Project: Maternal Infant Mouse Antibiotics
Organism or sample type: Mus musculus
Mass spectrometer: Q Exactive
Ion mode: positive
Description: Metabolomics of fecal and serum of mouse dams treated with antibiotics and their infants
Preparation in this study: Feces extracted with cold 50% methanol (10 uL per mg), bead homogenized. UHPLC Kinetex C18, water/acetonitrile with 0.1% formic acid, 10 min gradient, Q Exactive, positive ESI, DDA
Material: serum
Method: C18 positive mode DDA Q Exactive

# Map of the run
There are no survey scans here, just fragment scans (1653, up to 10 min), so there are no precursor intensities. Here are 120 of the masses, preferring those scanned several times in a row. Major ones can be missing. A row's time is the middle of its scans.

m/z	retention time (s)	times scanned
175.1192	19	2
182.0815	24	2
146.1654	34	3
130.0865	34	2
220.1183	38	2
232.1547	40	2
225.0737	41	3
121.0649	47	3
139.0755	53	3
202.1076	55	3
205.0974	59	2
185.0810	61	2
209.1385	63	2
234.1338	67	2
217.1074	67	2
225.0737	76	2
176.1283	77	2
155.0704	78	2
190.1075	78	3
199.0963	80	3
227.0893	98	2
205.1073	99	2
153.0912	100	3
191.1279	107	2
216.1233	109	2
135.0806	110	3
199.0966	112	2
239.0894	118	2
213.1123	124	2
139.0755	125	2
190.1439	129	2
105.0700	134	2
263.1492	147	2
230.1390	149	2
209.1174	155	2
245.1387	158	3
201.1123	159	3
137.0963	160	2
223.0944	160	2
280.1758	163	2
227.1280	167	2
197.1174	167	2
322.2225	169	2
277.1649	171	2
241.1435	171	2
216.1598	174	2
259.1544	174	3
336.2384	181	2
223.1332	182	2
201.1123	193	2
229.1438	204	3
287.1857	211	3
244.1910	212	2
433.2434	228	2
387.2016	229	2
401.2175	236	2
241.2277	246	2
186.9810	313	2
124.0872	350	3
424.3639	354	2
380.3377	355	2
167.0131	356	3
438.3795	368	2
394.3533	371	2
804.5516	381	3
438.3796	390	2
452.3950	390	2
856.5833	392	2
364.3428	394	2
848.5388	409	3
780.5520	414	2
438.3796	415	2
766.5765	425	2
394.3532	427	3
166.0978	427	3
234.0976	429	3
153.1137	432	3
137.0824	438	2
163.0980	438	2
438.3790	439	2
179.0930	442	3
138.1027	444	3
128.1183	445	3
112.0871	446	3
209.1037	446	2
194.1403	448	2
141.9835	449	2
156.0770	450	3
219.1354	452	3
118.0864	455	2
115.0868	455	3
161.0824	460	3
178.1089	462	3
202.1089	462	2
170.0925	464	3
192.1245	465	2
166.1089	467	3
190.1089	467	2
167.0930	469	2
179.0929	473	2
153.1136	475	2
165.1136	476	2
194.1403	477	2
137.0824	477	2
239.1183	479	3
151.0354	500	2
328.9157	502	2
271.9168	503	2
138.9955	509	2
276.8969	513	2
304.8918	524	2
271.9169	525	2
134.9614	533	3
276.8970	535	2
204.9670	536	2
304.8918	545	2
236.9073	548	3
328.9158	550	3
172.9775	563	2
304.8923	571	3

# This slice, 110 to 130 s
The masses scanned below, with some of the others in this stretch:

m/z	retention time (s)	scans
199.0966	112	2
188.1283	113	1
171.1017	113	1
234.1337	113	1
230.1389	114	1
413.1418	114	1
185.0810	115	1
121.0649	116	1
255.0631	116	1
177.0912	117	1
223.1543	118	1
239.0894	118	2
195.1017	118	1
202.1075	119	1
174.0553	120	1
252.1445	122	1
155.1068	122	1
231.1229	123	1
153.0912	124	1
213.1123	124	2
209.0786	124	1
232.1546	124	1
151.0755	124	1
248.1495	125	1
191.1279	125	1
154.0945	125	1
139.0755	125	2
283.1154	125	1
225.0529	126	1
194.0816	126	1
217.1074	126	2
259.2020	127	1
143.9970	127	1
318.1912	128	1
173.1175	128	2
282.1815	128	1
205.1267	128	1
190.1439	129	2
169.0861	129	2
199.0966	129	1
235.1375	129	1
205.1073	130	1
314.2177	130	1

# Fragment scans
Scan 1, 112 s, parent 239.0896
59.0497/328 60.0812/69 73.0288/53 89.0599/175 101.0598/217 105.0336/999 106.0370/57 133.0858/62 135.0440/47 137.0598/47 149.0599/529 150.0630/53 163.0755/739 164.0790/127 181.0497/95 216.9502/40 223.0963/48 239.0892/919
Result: Low-mass fragments fit 133.0858 C6H13O3+, 101.0598 C5H9O2+, 89.0599 C4H9O2+, 73.0288 C3H5O2+, 60.0812 C3H10N+, 59.0497 C3H7O+.

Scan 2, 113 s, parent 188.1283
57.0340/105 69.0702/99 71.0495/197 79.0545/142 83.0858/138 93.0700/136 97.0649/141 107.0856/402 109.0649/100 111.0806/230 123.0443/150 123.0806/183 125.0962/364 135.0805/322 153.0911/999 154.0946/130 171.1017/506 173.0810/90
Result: Ion formula C9H18NO3+; adduct and structure open.
Peak formulas, by exact mass: 171.1017 = C9H15O3+ (loss of NH3); 153.0911 = C9H13O2+ (loss of H2O + NH3); 135.0805 = C9H11O+ (loss of 2 H2O + NH3); 125.0962 = C8H13O+ (loss of CH5NO2); 123.0806 = C8H11O+; 111.0806 = C7H11O+ (loss of C2H7NO2); 109.0649 = C7H9O+; 107.0856 = C8H11+; 97.0649 = C6H9O+ (loss of C3H9NO2); 93.0700 = C7H9+; 83.0858 = C6H11+; 79.0545 = C6H7+; 71.0495 = C4H7O+; 69.0702 = C5H9+; 57.0340 = C3H5O+

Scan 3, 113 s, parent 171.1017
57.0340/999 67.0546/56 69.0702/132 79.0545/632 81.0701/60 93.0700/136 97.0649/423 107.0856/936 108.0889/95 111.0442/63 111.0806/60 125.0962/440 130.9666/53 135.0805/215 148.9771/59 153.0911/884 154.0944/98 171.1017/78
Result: Ion formula C9H15O3+; adduct and structure open.
Peak formulas, by exact mass: 171.1017 = precursor; 153.0911 = C9H13O2+ (loss of H2O); 135.0805 = C9H11O+ (loss of 2 H2O); 125.0962 = C8H13O+ (loss of CH2O2); 111.0806 = C7H11O+ (loss of C2H4O2); 111.0442 = C6H7O2+ (loss of C3H8O); 107.0856 = C8H11+ (loss of CH2O2 + H2O); 97.0649 = C6H9O+ (loss of C3H6O2); 93.0700 = C7H9+ (loss of C2H6O3); 81.0701 = C6H9+ (loss of C3H6O3); 79.0545 = C6H7+ (loss of C3H8O3); 69.0702 = C5H9+; 67.0546 = C5H7+; 57.0340 = C3H5O+

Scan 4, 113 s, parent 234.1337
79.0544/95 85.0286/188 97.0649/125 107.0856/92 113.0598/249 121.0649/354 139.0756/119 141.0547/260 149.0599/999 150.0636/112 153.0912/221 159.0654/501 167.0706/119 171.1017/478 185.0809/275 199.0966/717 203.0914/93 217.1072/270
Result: Ion formula C10H20NO5+; adduct and structure open.
Peak formulas, by exact mass: 217.1072 = C10H17O5+ (loss of NH3); 203.0914 = C9H15O5+ (loss of CH5N); 199.0966 = C10H15O4+ (loss of H2O + NH3); 185.0809 = C9H13O4+; 171.1017 = C9H15O3+ (loss of CH5NO2); 167.0706 = C9H11O3+; 159.0654 = C7H11O4+ (loss of C3H9NO); 153.0912 = C9H13O2+; 149.0599 = C9H9O2+; 141.0547 = C7H9O3+; 139.0756 = C8H11O2+; 121.0649 = C8H9O+; 113.0598 = C6H9O2+; 107.0856 = C8H11+; 97.0649 = C6H9O+; 85.0286 = C4H5O2+; 79.0544 = C6H7+

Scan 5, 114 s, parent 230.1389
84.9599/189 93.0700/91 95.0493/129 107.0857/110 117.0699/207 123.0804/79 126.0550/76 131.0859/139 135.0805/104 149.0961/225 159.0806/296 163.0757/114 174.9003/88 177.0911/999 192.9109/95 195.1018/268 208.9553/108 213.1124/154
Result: Ion formula C11H20NO4+; adduct and structure open.
Peak formulas, by exact mass: 213.1124 = C11H17O4+ (loss of NH3); 195.1018 = C11H15O3+ (loss of H2O + NH3); 177.0911 = C11H13O2+ (loss of 2 H2O + NH3); 163.0757 = C10H11O2+; 159.0806 = C11H11O+; 149.0961 = C10H13O+; 135.0805 = C9H11O+; 131.0859 = C10H11+; 123.0804 = C8H11O+; 117.0699 = C9H9+; 107.0857 = C8H11+; 95.0493 = C6H7O+; 93.0700 = C7H9+

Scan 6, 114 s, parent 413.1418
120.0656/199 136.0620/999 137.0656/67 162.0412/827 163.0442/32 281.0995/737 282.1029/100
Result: N6-Threonylcarbamoyladenosine, C15H20N6O8, [M+H]+, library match (level 2). SMILES n1cnc(NC(=O)NC(C(=O)O)C(C)O)c2ncn(C3OC(CO)C(O)C3O)c12.
Peak formulas, by exact mass: 281.0995 = C10H13N6O4+ (piece *n1cnc2c(NC(=O)NC(C(=O)O)C(C)O)ncnc21); 162.0412 = C6H4N5O+; 136.0620 = C5H6N5+ protonated adenine; 120.0656 = C4H10NO3+ (piece *NC(C(=O)O)C(C)O)

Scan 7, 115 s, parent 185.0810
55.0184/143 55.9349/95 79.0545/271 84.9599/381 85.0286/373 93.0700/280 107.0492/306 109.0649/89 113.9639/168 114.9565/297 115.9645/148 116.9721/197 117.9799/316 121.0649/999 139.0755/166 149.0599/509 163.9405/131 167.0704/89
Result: Ion formula C9H13O4+; adduct and structure open.
Peak formulas, by exact mass: 167.0704 = C9H11O3+ (loss of H2O); 149.0599 = C9H9O2+ (loss of 2 H2O); 139.0755 = C8H11O2+ (loss of CH2O2); 121.0649 = C8H9O+ (loss of CH2O2 + H2O); 109.0649 = C7H9O+ (loss of C2H4O3); 107.0492 = C7H7O+ (loss of C2H6O3); 93.0700 = C7H9+ (loss of C2H4O4); 85.0286 = C4H5O2+; 79.0545 = C6H7+; 55.0184 = C3H3O+

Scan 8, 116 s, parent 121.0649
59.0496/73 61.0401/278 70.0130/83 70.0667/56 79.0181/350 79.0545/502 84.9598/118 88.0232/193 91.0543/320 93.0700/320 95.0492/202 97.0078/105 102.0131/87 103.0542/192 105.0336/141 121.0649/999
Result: Mass differences fit CO to 93.0700, CH2O to 91.0543, C2H2O to 79.0545, C3H6 to 79.0181. Low-mass fragments fit 103.0542 C8H7+, 95.0492 C6H7O+, 93.0700 C7H9+, 91.0543 C7H7+, 79.0545 C6H7+, 79.0181 C5H3O+.

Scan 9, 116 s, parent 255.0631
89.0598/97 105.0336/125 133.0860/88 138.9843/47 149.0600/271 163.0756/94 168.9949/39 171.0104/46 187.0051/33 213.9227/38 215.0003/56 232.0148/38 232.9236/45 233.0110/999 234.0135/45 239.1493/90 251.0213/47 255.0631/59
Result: Ion formula C10H16KO5+; adduct and structure open. This ion alone may not settle the call. Much of the strong signal is not assigned to this ion.

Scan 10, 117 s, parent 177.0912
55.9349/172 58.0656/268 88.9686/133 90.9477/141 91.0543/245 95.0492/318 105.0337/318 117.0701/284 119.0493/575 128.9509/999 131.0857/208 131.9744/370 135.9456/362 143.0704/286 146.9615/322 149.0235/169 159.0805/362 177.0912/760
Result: Ion formula C11H13O2+; adduct and structure open. Much of the strong signal is not assigned to this ion.

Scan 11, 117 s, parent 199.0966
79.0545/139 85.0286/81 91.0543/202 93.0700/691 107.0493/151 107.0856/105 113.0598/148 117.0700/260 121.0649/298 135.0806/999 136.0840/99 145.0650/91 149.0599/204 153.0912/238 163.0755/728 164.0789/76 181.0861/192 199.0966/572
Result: Ion formula C10H15O4+; adduct and structure open.
Peak formulas, by exact mass: 199.0966 = precursor; 181.0861 = C10H13O3+ (loss of H2O); 163.0755 = C10H11O2+ (loss of 2 H2O); 153.0912 = C9H13O2+ (loss of CH2O2); 149.0599 = C9H9O2+; 145.0650 = C10H9O+ (loss of 3 H2O); 135.0806 = C9H11O+ (loss of CH2O2 + H2O); 121.0649 = C8H9O+ (loss of C2H6O3); 117.0700 = C9H9+; 113.0598 = C6H9O2+ (loss of C4H6O2); 107.0856 = C8H11+ (loss of C2H4O4); 107.0493 = C7H7O+ (loss of C3H8O3); 93.0700 = C7H9+; 91.0543 = C7H7+; 85.0286 = C4H5O2+; 79.0545 = C6H7+

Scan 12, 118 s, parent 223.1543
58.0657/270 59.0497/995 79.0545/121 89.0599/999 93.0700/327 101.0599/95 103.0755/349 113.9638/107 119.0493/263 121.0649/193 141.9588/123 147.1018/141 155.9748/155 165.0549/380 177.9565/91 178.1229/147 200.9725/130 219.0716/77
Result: Likely formula C10H22O5 ([M+H]+, ion C10H23O5+).
Ranked candidates for C10H22O5 [M+H]+: CC(O)COC(C)COCCOCCO (in silico): 0.13; 2-[2-[2-(2-hydroxyethoxy)ethoxy]propoxy]propan-1-ol, CC(CO)OCC(C)OCCOCCO: 0.04; Tetraglyme, COCCOCCOCCOCCOC: 0.04; other: 0.79
Peak formulas, by exact mass: 147.1018 = C7H15O3+ (loss of C3H8O2); 121.0649 = C8H9O+; 103.0755 = C5H11O2+; 101.0599 = C5H9O2+; 93.0700 = C7H9+; 89.0599 = C4H9O2+; 79.0545 = C6H7+; 59.0497 = C3H7O+

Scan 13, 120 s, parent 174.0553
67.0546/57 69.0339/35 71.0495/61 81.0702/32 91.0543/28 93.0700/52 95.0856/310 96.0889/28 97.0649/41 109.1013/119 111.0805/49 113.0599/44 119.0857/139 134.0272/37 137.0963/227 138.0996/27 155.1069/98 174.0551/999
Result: Tentative composition C10H8NO2+. A better scan would help confirm this.

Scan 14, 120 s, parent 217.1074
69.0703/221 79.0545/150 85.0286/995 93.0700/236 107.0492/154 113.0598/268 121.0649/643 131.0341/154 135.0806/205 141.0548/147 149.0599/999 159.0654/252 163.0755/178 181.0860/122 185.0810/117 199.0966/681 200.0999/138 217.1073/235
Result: Tentative composition C10H17O5+.
Peak formulas, by exact mass: 217.1073 = precursor; 199.0966 = C10H15O4+ (loss of H2O); 185.0810 = C9H13O4+ (loss of CH4O); 181.0860 = C10H13O3+ (loss of 2 H2O); 163.0755 = C10H11O2+ (loss of 3 H2O); 159.0654 = C7H11O4+ (loss of C3H6O); 149.0599 = C9H9O2+; 141.0548 = C7H9O3+ (loss of C3H8O2); 135.0806 = C9H11O+; 131.0341 = C5H7O4+ (loss of C5H10O); 121.0649 = C8H9O+; 113.0598 = C6H9O2+; 107.0492 = C7H7O+; 93.0700 = C7H9+; 85.0286 = C4H5O2+; 79.0545 = C6H7+; 69.0703 = C5H9+

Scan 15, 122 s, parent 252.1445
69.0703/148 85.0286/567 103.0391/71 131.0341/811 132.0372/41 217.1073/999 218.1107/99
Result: Likely formula C10H18O6 ([M+NH4]+, ion C10H22NO6+).
Peak formulas, by exact mass: 217.1073 = C10H17O5+ (loss of H2O + NH3); 131.0341 = C5H7O4+; 103.0391 = C4H7O3+; 85.0286 = C4H5O2+; 69.0703 = C5H9+

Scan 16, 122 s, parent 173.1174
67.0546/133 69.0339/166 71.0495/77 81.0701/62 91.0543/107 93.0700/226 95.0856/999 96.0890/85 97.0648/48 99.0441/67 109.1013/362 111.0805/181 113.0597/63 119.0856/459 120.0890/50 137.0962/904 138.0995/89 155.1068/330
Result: Ion formula C9H17O3+; adduct and structure open.
Peak formulas, by exact mass: 155.1068 = C9H15O2+ (loss of H2O); 137.0962 = C9H13O+ (loss of 2 H2O); 119.0856 = C9H11+ (loss of 3 H2O); 113.0597 = C6H9O2+ (loss of C3H8O); 111.0805 = C7H11O+ (loss of C2H6O2); 109.1013 = C8H13+ (loss of CH2O2 + H2O); 99.0441 = C5H7O2+ (loss of C4H10O); 97.0648 = C6H9O+ (loss of C3H8O2); 95.0856 = C7H11+ (loss of C2H6O3); 93.0700 = C7H9+; 91.0543 = C7H7+; 81.0701 = C6H9+ (loss of C3H8O3); 71.0495 = C4H7O+; 69.0339 = C4H5O+; 67.0546 = C5H7+

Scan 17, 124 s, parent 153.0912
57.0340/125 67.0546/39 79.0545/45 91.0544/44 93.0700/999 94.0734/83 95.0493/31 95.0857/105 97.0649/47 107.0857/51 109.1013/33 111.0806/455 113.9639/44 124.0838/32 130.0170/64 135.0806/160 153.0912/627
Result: Ion formula C9H13O2+; adduct and structure open.
Peak formulas, by exact mass: 153.0912 = precursor; 135.0806 = C9H11O+ (loss of H2O); 111.0806 = C7H11O+ (loss of C2H2O); 107.0857 = C8H11+ (loss of CH2O2); 97.0649 = C6H9O+ (loss of C3H4O); 95.0857 = C7H11+ (loss of C2H2O2); 93.0700 = C7H9+ (loss of C2H4O2); 91.0544 = C7H7+ (loss of C2H6O2); 79.0545 = C6H7+ (loss of C3H6O2); 57.0340 = C3H5O+ (loss of C6H8O)

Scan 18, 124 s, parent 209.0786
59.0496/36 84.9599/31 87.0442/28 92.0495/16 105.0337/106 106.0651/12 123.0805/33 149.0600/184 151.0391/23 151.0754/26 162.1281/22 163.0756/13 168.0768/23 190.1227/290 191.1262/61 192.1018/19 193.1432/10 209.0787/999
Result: Ion formula C9H14NaO4+; adduct and structure open. This ion alone may not settle the call.

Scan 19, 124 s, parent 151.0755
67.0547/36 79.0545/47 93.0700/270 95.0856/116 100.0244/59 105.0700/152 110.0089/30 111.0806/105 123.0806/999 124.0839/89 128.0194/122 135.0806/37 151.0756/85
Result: Ion formula C9H11O2+; adduct and structure open.
Peak formulas, by exact mass: 151.0756 = precursor; 123.0806 = C8H11O+ (loss of CO); 105.0700 = C8H9+ (loss of CH2O2); 95.0856 = C7H11+ (loss of C2O2); 93.0700 = C7H9+ (loss of C2H2O2); 79.0545 = C6H7+ (loss of C3H4O2)

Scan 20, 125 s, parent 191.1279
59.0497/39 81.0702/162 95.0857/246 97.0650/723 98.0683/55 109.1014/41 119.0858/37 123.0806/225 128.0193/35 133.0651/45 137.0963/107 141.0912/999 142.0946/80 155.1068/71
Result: Ion formula C9H19O4+; adduct and structure open.
Peak formulas, by exact mass: 155.1068 = C9H15O2+ (loss of 2 H2O); 141.0912 = C8H13O2+; 137.0963 = C9H13O+ (loss of 3 H2O); 123.0806 = C8H11O+; 109.1014 = C8H13+; 97.0650 = C6H9O+; 95.0857 = C7H11+; 81.0702 = C6H9+

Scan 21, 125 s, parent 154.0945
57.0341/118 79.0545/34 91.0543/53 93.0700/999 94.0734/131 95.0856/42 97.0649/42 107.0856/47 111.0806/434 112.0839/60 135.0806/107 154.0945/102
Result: Ion formula C9H13O2+; adduct and structure open. What was isolated is the M+1 isotope of that ion.

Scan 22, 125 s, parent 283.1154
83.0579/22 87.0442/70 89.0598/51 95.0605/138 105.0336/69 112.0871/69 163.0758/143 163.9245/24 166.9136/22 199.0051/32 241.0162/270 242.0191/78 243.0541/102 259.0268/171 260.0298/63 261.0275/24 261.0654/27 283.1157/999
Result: Tentative composition C12H20NaO6+. A better scan would help confirm this.

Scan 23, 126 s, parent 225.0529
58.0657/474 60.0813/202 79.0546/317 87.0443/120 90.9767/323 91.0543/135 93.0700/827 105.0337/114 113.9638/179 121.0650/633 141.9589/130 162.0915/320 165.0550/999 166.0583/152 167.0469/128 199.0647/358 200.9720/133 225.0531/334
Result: Tentative composition C9H14KO4+. This ion alone may not settle the call.

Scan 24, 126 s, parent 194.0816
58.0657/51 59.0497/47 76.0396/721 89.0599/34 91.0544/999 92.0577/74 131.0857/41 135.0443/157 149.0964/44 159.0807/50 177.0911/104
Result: Phenylacetylglycine, O=C(O)CNC(=O)Cc1ccccc1; C10H11NO3, [M+H]+. No standard was run.
Ranked candidates for C10H11NO3 [M+H]+: Phenylacetylglycine, O=C(O)CNC(=O)Cc1ccccc1: 0.91; other: 0.09
Peak formulas, by exact mass: 135.0443 = C8H7O2+ (loss of C2H5NO); 91.0544 = C7H7+ benzyl/tropylium; 76.0396 = C2H6NO2+; 59.0497 = C3H7O+; 58.0657 = C3H8N+

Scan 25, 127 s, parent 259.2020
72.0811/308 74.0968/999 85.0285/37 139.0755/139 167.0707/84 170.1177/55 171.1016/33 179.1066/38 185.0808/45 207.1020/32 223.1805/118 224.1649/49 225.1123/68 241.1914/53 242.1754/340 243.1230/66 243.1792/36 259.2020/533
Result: Likely formula C13H26N2O3 ([M+H]+, ion C13H27N2O3+).
Ranked candidates for C13H26N2O3 [M+H]+: NCCCCNC(=O)CCCCCCCC(=O)O (in silico): 0.21; other: 0.79
Peak formulas, by exact mass: 259.2020 = precursor; 242.1754 = C13H24NO3+ (loss of NH3); 241.1914 = C13H25N2O2+ (loss of H2O); 224.1649 = C13H22NO2+ (loss of H2O + NH3); 223.1805 = C13H23N2O+ (loss of 2 H2O); 170.1177 = C9H16NO2+ (loss of C4H11NO); 139.0755 = C8H11O2+; 74.0968 = C4H12N+; 72.0811 = C4H10N+

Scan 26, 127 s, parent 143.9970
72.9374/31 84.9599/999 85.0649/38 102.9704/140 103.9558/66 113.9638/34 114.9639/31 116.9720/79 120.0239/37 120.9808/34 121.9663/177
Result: Likely inorganic or metal-containing ion.

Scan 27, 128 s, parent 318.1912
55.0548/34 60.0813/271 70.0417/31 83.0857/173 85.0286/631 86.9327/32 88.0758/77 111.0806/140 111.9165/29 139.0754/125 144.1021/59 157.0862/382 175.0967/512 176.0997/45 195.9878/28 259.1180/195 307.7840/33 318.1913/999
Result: Tentatively the lipid CAR 8:1;O2 (C15H27NO6, [M+H]+).
Peak formulas, by exact mass: 318.1913 = precursor; 259.1180 = C12H19O6+ (loss of C3H9N); 175.0967 = C8H15O4+; 157.0862 = C8H13O3+; 144.1021 = C7H14NO2+; 139.0754 = C8H11O2+; 111.0806 = C7H11O+; 88.0758 = C4H10NO+; 85.0286 = C4H5O2+; 83.0857 = C6H11+; 60.0813 = C3H10N+; 55.0548 = C4H7+

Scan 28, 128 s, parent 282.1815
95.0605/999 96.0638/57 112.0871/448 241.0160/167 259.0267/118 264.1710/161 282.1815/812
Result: Likely formula C14H23N3O3 ([M+H]+, ion C14H24N3O3+). Class: Fatty Acyls.
Ranked candidates for C14H23N3O3 [M+H]+: O=C(O)CCCCCCCC(=O)NCCc1cnc[nH]1 (in silico): 0.16; other: 0.84
Peak formulas, by exact mass: 282.1815 = precursor; 264.1710 = C14H22N3O2+ (loss of H2O); 112.0871 = C5H10N3+; 95.0605 = C5H7N2+

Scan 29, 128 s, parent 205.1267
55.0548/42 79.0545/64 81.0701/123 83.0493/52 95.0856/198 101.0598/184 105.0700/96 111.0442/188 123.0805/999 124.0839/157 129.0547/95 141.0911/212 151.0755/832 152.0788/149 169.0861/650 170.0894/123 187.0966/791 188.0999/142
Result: Likely formula C9H14O4 ([M+NH4]+, ion C9H18NO4+). What was isolated is the M+1 isotope of that ion.

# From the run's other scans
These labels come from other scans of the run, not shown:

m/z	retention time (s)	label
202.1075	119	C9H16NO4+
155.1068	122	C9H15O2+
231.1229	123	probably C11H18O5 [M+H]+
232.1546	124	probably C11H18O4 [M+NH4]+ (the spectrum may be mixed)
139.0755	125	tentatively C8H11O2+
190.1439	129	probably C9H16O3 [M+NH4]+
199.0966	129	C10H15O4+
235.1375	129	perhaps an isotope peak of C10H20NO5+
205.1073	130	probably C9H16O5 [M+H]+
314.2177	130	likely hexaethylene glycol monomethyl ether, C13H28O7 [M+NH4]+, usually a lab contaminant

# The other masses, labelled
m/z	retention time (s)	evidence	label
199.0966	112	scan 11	C10H15O4+
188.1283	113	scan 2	C9H18NO3+
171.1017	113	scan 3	C9H15O3+
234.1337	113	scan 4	C10H20NO5+
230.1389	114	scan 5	C11H20NO4+
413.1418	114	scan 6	putatively N6-Threonylcarbamoyladenosine, C15H20N6O8 [M+H]+
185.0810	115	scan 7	C9H13O4+
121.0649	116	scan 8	no label
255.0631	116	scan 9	probably C10H16KO5+ (the spectrum may be mixed)
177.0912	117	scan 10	probably C11H13O2+ (the spectrum may be mixed)
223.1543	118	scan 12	probably C10H22O5 [M+H]+
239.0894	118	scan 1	no label
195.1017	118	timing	probably [M+H-2H2O]+ of the molecule that gives 231.1229 (C11H18O5)
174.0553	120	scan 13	tentatively C10H8NO2+
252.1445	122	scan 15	probably C10H18O6 [M+NH4]+
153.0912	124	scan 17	C9H13O2+
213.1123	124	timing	probably [M+H-H2O]+ of the molecule that gives 231.1229 (C11H18O5)
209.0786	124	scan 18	probably C9H14NaO4+
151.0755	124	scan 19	C9H11O2+
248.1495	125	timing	probably [M+NH4]+ of the molecule that gives 231.1229 (C11H18O5)
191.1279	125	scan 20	C9H19O4+
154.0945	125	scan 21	perhaps an isotope peak of C9H13O2+
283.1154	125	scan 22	tentatively C12H20NaO6+
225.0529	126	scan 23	tentatively C9H14KO4+
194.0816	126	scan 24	Phenylacetylglycine, C10H11NO3 [M+H]+
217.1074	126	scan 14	tentatively C10H17O5+
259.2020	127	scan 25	probably C13H26N2O3 [M+H]+
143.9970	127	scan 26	probably an inorganic or metal-containing ion
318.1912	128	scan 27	tentatively CAR 8:1;O2, C15H27NO6 [M+H]+
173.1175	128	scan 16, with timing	probably [M+H]+ of the molecule that gives 190.1439 (C9H16O3)
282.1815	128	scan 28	probably C14H23N3O3 [M+H]+
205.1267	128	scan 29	perhaps an isotope peak of C9H18NO4+
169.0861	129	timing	probably [M+H-2H2O]+ of the molecule that gives 205.1073 (C9H16O5)

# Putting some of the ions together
- At 123 s, 4 masses probably come from one molecule, C11H18O5: 231.1229 [M+H]+, 248.1495 [M+NH4]+, 213.1123 [M+H-H2O]+ and 195.1017 [M+H-2H2O]+.
- At 129 s, 2 masses probably come from one molecule, C9H16O3: 190.1439 [M+NH4]+ and 173.1175 [M+H]+.
- At 130 s, 2 masses probably come from one molecule, C9H16O5: 205.1073 [M+H]+ and 169.0861 [M+H-2H2O]+.